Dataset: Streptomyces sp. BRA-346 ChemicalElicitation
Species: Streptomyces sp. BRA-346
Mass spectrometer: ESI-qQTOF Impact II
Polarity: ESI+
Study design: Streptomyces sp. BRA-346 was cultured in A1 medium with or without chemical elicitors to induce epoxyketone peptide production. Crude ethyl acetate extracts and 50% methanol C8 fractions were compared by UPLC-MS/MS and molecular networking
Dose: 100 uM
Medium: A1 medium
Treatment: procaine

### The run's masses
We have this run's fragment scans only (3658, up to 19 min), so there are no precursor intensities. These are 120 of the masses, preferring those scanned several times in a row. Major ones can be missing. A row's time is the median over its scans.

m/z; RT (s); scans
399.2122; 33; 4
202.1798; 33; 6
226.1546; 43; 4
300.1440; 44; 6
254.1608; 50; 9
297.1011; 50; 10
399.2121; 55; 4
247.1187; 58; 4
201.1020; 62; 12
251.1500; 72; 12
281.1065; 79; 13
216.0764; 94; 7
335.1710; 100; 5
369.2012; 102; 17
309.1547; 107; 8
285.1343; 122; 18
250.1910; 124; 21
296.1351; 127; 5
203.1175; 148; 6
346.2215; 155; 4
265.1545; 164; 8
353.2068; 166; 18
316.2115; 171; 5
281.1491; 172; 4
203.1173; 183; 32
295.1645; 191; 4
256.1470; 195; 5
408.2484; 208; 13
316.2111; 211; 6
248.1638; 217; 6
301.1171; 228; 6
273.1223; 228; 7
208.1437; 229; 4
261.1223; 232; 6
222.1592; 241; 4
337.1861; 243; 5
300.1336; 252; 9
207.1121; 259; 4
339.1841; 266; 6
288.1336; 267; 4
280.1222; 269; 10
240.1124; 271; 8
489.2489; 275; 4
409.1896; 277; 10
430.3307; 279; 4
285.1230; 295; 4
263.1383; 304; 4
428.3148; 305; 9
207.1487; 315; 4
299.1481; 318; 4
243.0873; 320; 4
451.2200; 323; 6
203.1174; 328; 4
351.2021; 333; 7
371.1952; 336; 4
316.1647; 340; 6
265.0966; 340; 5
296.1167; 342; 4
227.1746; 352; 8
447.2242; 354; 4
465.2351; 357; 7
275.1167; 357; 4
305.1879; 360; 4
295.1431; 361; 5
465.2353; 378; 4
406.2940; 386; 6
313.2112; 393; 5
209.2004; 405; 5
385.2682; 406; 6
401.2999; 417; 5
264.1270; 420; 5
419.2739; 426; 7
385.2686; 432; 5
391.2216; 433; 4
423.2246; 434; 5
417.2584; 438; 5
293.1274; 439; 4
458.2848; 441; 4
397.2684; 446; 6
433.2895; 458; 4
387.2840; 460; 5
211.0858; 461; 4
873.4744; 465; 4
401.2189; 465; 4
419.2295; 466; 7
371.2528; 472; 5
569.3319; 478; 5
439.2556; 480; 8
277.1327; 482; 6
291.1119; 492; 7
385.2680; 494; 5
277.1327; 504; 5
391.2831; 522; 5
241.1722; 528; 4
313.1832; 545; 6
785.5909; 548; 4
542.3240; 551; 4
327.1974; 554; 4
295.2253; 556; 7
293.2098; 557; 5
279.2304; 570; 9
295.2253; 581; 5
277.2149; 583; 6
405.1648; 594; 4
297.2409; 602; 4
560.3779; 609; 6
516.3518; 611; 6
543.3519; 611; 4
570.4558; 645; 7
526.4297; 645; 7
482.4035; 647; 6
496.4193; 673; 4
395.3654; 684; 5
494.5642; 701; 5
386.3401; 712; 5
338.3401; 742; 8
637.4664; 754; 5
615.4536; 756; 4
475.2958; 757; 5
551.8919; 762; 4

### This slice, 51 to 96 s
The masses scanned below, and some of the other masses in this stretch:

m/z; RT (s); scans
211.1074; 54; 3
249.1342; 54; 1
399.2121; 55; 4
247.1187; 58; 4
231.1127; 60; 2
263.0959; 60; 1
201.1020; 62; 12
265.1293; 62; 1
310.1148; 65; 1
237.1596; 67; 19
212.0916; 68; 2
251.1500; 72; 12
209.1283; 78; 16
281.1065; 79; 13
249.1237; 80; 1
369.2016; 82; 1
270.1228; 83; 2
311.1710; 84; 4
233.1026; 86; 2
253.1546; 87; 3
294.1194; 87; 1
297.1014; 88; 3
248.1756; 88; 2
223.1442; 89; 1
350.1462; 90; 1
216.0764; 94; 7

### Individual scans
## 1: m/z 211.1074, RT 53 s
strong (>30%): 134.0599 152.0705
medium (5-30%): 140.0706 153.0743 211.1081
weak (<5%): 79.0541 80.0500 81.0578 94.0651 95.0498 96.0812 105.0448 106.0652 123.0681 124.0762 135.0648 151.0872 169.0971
[M+H]+ of C10H14N2O3; best candidate, uncertain: CC(=O)NCc1c(CO)cnc(C)c1O. (p = 0.64). Likely class: Pyridines and derivatives.
Peaks: 106.0652: C7H8N+ | 124.0762: C7H10NO+ | 134.0599: C8H8NO+ | 140.0706: C7H10NO2+ | 152.0705: C8H10NO2+ | 211.1081: precursor
Chance of each structure for C10H14N2O3 [M+H]+: CC(=O)NCc1c(CO)cnc(C)c1O, p=64% | CC(=O)NCc1c(C)cc(C)n(O)c1=O, p=4% | CC(=O)OCc1cnc(C)c(O)c1CN, p=4% | other, p=28%

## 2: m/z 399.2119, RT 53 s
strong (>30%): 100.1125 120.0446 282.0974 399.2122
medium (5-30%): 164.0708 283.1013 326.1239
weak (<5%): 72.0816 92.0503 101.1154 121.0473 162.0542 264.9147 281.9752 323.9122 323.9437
[M+H]+ of C19H30N2O7; best candidate, uncertain: CCN(CC)CCOC(=O)c1ccc(NC2OC(CO)C(O)C(O)C2O)cc1. (p = 0.68). Likely class: Benzene and substituted derivatives.
Peaks: 100.1125: C6H14N+ | 120.0446: C7H6NO+ | 164.0708: C9H10NO2+ | 282.0974: C13H16NO6+ | 326.1239: C15H20NO7+ | 399.2122: precursor
Chance of each structure for C19H30N2O7 [M+H]+: CCN(CC)CCOC(=O)c1ccc(NC2OC(CO)C(O)C(O)C2O)cc1, p=68% | other, p=32%

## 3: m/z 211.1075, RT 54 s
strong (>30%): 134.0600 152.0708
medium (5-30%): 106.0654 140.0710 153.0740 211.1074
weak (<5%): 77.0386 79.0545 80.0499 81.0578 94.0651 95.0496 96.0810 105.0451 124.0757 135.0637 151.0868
[M+H]+ of C10H14N2O3; best candidate, uncertain: CC(=O)NCc1c(CO)cnc(C)c1O. (p = 0.65). Likely class: Pyridines and derivatives.
Peaks: 106.0654: C7H8N+ | 134.0600: C8H8NO+ | 140.0710: C7H10NO2+ | 152.0708: C8H10NO2+ | 211.1074: precursor
Chance of each structure for C10H14N2O3 [M+H]+: CC(=O)NCc1c(CO)cnc(C)c1O, p=65% | CC(=O)NCc1c(C)cc(C)n(O)c1=O, p=4% | CC(=O)OCc1cnc(C)c(O)c1CN, p=4% | other, p=27%

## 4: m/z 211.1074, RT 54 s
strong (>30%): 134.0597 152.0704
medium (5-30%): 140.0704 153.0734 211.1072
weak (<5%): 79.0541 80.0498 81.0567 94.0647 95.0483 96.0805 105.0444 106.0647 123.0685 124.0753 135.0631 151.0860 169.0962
[M+H]+ of C10H14N2O3; best candidate, uncertain: CC(=O)NCc1c(CO)cnc(C)c1O. (p = 0.65). Likely class: Pyridines and derivatives.
Peaks: 106.0647: C7H8N+ | 124.0753: C7H10NO+ | 134.0597: C8H8NO+ | 140.0704: C7H10NO2+ | 152.0704: C8H10NO2+ | 211.1072: precursor
Chance of each structure for C10H14N2O3 [M+H]+: CC(=O)NCc1c(CO)cnc(C)c1O, p=65% | CC(=O)NCc1c(C)cc(C)n(O)c1=O, p=4% | CC(=O)OCc1cnc(C)c(O)c1CN, p=4% | other, p=27%

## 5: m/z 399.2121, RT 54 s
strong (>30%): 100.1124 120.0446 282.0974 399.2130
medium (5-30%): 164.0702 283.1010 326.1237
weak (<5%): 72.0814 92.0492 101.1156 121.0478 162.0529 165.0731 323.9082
[M+H]+ of C19H30N2O7; best candidate, uncertain: CCN(CC)CCOC(=O)c1ccc(NC2OC(CO)C(O)C(O)C2O)cc1. (p = 0.68). Likely class: Benzene and substituted derivatives.
Peaks: 100.1124: C6H14N+ | 120.0446: C7H6NO+ | 164.0702: C9H10NO2+ | 282.0974: C13H16NO6+ | 326.1237: C15H20NO7+ | 399.2130: precursor
Chance of each structure for C19H30N2O7 [M+H]+: CCN(CC)CCOC(=O)c1ccc(NC2OC(CO)C(O)C(O)C2O)cc1, p=68% | other, p=32%

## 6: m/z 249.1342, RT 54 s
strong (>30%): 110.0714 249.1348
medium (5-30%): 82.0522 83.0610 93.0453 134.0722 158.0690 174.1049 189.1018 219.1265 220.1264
Small ions: 83.0610 C4H7N2+. Candidate ion formulas, none certain: C12H17N4O2+ 0.24. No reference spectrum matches.

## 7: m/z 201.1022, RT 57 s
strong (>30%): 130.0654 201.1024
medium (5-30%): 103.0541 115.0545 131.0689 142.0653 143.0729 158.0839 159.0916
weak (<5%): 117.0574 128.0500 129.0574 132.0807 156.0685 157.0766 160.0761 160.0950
Composition C12H13N2O+; not identified further. (p = 1.00). Likely class: Quinolines and derivatives.
Peaks: 103.0541: C8H7+ | 115.0545: C9H7+ | 130.0654: C9H8N+ | 142.0653: C10H8N+ | 143.0729: C10H9N+• | 158.0839: C10H10N2+• | 159.0916: C10H11N2+ | 201.1024: precursor

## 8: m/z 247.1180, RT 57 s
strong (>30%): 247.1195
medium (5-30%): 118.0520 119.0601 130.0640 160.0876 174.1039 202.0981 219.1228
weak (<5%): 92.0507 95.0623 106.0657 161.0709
Tentative composition C12H15N4O2+. (p = 0.71).
Peaks: 106.0657: C7H8N+ | 118.0520: C7H6N2+• | 119.0601: C7H7N2+ | 130.0640: C9H8N+ | 161.0709: C9H9N2O+ | 202.0981: C11H12N3O+ | 219.1228: C11H15N4O+ | 247.1195: precursor

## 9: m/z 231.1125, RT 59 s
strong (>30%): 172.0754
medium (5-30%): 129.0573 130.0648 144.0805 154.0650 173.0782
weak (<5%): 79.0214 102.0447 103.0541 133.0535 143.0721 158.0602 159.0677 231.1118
C13H15N2O2+; most likely C13H14N2O2 as [M+H]+. No structure assigned. (p = 0.97).
Peaks: 130.0648: C9H8N+ | 144.0805: C10H10N+ | 154.0650: C11H8N+ | 172.0754: C11H10NO+ | 231.1118: precursor

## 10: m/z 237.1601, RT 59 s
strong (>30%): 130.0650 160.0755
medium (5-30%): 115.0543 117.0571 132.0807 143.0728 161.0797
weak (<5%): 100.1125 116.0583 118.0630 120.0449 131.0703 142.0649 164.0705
Composition C13H21N2O2+; not identified further. (p = 0.99).
Peaks: 115.0543: C9H7+ | 120.0449: C7H6NO+ | 130.0650: C9H8N+ | 132.0807: C9H10N+ | 160.0755: C10H10NO+
Chance of each structure for C13H20N2O2 [M+H]+: Procaine, CCN(CC)CCOC(=O)c1ccc(N)cc1, p=21% | other, p=79%

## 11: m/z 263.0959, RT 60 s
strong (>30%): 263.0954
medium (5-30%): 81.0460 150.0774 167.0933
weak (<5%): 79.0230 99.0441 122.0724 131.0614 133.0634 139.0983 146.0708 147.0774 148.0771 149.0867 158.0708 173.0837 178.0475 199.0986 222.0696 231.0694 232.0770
Candidate ion formulas, none certain: C12H15N4OS+ 0.11. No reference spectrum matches.

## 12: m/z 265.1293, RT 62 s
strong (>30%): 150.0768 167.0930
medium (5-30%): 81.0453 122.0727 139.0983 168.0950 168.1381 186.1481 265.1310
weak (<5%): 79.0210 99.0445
Tentative composition C12H17N4O3+. A better scan would help confirm this. (p = 0.71).
Peaks: 81.0453: C4H5N2+ | 99.0445: C5H7O2+ | 122.0727: C8H10O+• | 139.0983: C6H11N4+ | 167.0930: C7H11N4O+ | 265.1310: precursor

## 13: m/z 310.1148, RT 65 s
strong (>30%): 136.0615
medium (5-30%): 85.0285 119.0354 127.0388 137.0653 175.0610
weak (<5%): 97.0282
C12H16N5O5+; most likely C12H15N5O5 as [M+H]+. No structure assigned. (p = 0.99). Likely class: Purine nucleosides.
Peaks: 85.0285: C4H5O2+ | 119.0354: C5H3N4+ | 127.0388: C6H7O3+ | 136.0615: C5H6N5+ | 175.0610: C8H7N4O+
Chance of each structure for C12H15N5O5 [M+H]+: CC(=O)OC1C(O)C(CO)OC1n1cnc2c(N)ncnc21, p=24% | CC(=O)OC1C(CO)OC(n2cnc3c(N)ncnc32)C1O, p=16% | other, p=60%

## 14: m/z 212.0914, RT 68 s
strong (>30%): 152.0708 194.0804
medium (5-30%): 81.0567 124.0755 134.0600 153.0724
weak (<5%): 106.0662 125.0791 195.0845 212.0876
C10H14NO4+; most likely C10H13NO4 as [M+H]+. No structure assigned. (p = 0.96).
Peaks: 124.0755: C7H10NO+ | 134.0600: C8H8NO+ | 152.0708: C8H10NO2+ | 194.0804: C10H12NO3+
Chance of each structure for C10H13NO4 [M+H]+: CC(=O)OCc1c(CO)cnc(C)c1O, p=8% | CC(=O)OCc1cnc(C)c(O)c1CO (in silico), p=3% | other, p=89%

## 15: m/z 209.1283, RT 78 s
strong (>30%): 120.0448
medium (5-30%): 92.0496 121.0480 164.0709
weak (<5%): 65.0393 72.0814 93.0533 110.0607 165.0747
Level 3: related to the [M+H]+ ion of Procaine, CCN(CC)CCOC(=O)c1ccc(N)cc1, with -C2H4 (-28.0313 Da). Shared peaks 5, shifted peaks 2. Ion C11H17N2O2+, neutral C11H16N2O2. The link is tentative.
Peaks: 72.0814: C4H10N+ | 92.0496: C6H6N+ | 110.0607: C6H8NO+ | 120.0448: C7H6NO+ | 164.0709: C9H10NO2+

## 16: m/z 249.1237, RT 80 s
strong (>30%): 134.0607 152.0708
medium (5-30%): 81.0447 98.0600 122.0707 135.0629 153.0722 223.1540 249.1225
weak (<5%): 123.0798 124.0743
Small ions: 152.0708 C8H10NO2+, 81.0447 C4H5N2+. Candidate ion formulas, none certain: C13H17N2O3+ 0.45. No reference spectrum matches.

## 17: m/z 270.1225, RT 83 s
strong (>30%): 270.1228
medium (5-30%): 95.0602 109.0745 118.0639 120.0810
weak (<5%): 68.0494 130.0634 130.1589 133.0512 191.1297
Formula C15H15N3O2 ([M+H]+), rings plus double bonds: 10. No structure assigned.
Peaks: 68.0494: C4H6N+ | 95.0602: C5H7N2+ | 109.0745: C6H9N2+ | 118.0639: C8H8N+ | 120.0810: C8H10N+ | 133.0512: C8H7NO+• | 270.1228: precursor

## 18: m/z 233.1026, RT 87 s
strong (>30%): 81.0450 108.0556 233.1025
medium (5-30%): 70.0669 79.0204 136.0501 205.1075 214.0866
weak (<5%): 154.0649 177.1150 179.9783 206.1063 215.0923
C11H13N4O2+; most likely C11H12N4O2 as [M+H]+. No structure assigned. (p = 0.96). Likely class: Carboxylic acids and derivatives.
Peaks: 81.0450: C4H5N2+ | 108.0556: C5H6N3+ | 136.0501: C6H6N3O+ | 205.1075: C10H13N4O+ | 233.1025: precursor
Chance of each structure for C11H12N4O2 [M+H]+: O=C1C(=Cc2cnc[nH]2)N=C(O)C2CCCN12 (in silico), p=21% | other, p=79%

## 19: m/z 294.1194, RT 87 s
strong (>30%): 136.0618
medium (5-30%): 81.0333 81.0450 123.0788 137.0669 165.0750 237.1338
C12H16N5O4+; most likely C12H15N5O4 as [M+H]+. No structure assigned. (p = 0.93).
Peaks: 81.0333: C5H5O+ | 81.0450: C4H5N2+ | 123.0788: C6H9N3+• | 136.0618: C5H6N5+
Chance of each structure for C12H15N5O4 [M+H]+: COC(=O)C1CC(n2cnc3c(N)ncnc32)OC1CO, p=23% | CC(=O)OC1CC(n2cnc3c(N)ncnc32)OC1CO, p=3% | other, p=74%

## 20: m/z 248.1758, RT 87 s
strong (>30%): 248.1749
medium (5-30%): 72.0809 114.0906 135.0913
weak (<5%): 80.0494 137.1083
Tentative composition C14H22N3O+. (p = 0.55).
Peaks: 72.0809: C4H10N+ | 80.0494: C5H6N+ | 114.0906: C6H12NO+ | 135.0913: C8H11N2+ | 248.1749: precursor
Chance of each structure for C14H21N3O [M+H]+: 3-(3-amino-5-methylanilino)-1-pyrrolidin-1-ylpropan-1-one, Cc1cc(N)cc(NCCC(=O)N2CCCC2)c1, p=10% | 3-(3-amino-4-methylanilino)-1-pyrrolidin-1-ylpropan-1-one, Cc1ccc(NCCC(=O)N2CCCC2)cc1N, p=4% | other, p=86%

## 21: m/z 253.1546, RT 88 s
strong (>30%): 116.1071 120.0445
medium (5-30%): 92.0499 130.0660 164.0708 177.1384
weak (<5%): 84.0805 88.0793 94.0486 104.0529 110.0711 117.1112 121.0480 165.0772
Level 3: related to the [M+H]+ ion of Procaine, CCN(CC)CCOC(=O)c1ccc(N)cc1, with +O (+15.9949 Da). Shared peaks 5, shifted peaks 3. That gives C13H20N2O3 ([M+H]+). The scaffold is a hypothesis.
Peaks: 84.0805: C5H10N+ | 92.0499: C6H6N+ | 116.1071: C6H14NO+ | 120.0445: C7H6NO+ | 164.0708: C9H10NO2+

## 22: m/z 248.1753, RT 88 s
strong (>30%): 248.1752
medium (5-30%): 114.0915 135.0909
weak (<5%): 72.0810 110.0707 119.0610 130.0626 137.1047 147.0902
Tentative composition C14H22N3O+. (p = 0.55).
Peaks: 72.0810: C4H10N+ | 110.0707: C5H8N3+ | 114.0915: C6H12NO+ | 119.0610: C7H7N2+ | 135.0909: C8H11N2+ | 147.0902: C9H11N2+ | 248.1752: precursor
Chance of each structure for C14H21N3O [M+H]+: 3-(3-amino-5-methylanilino)-1-pyrrolidin-1-ylpropan-1-one, Cc1cc(N)cc(NCCC(=O)N2CCCC2)c1, p=10% | 3-(3-amino-4-methylanilino)-1-pyrrolidin-1-ylpropan-1-one, Cc1ccc(NCCC(=O)N2CCCC2)cc1N, p=4% | other, p=86%

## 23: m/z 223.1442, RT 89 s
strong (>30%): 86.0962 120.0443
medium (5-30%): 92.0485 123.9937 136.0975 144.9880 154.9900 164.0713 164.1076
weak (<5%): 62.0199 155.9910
Tentative composition C12H19N2O2+. (p = 0.84). Likely class: Benzene and substituted derivatives.
Peaks: 86.0962: C5H12N+ | 92.0485: C6H6N+ | 120.0443: C7H6NO+ | 164.0713: C9H10NO2+ | 164.1076: C10H14NO+

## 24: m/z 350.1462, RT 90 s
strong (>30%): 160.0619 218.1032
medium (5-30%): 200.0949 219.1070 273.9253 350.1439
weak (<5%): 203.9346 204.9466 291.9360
Mass differences fit C5H8O4 to 218.1032. Candidate ion formulas, none certain: C13H25N3O6P+ 0.12. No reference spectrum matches.

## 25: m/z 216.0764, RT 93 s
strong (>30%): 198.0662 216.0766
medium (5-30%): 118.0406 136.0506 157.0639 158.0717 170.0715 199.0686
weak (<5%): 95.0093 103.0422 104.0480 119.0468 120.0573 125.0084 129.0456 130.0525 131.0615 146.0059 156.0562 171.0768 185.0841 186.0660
C11H10N3O2+; most likely C11H9N3O2 as [M+H]+. No structure assigned. (p = 0.98).
Peaks: 118.0406: C6H4N3+ | 136.0506: C6H6N3O+ | 158.0717: C9H8N3+ | 170.0715: C10H8N3+ | 186.0660: C10H8N3O+ | 198.0662: C11H8N3O+ | 216.0766: precursor
Chance of each structure for C11H9N3O2 [M+H]+: OCc1ccc(-c2ncnc3[nH]ccc23)o1 (in silico), p=17% | other, p=83%

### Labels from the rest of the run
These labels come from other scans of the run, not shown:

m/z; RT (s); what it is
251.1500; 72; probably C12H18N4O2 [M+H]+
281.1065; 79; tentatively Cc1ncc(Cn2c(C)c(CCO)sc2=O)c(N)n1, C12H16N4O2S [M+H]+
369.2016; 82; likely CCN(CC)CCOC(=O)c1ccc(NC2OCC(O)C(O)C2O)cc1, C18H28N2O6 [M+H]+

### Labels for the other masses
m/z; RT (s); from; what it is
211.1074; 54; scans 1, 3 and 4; tentatively CC(=O)NCc1c(CO)cnc(C)c1O, C10H14N2O3 [M+H]+
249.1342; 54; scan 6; unknown
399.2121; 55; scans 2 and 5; tentatively CCN(CC)CCOC(=O)c1ccc(NC2OC(CO)C(O)C(O)C2O)cc1, C19H30N2O7 [M+H]+
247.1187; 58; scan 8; tentatively C12H15N4O2+
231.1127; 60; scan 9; probably C13H14N2O2 [M+H]+
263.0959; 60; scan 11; unknown
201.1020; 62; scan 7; C12H13N2O+
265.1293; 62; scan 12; tentatively C12H17N4O3+
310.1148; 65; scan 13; probably C12H15N5O5 [M+H]+
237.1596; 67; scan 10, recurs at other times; C13H21N2O2+ (perhaps background, or a peak's tail)
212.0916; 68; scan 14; probably C10H13NO4 [M+H]+
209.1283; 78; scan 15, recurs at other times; probably C11H16N2O2 [M+H]+ (perhaps background, or a peak's tail)
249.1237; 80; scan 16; unknown
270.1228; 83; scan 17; probably C15H15N3O2 [M+H]+
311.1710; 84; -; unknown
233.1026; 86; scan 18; probably C11H12N4O2 [M+H]+
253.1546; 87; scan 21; probably C13H20N2O3 [M+H]+
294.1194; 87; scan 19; probably C12H15N5O4 [M+H]+
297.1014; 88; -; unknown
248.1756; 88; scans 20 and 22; tentatively C14H22N3O+
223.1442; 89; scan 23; tentatively C12H19N2O2+
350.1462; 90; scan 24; unknown
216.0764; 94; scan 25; probably C11H9N3O2 [M+H]+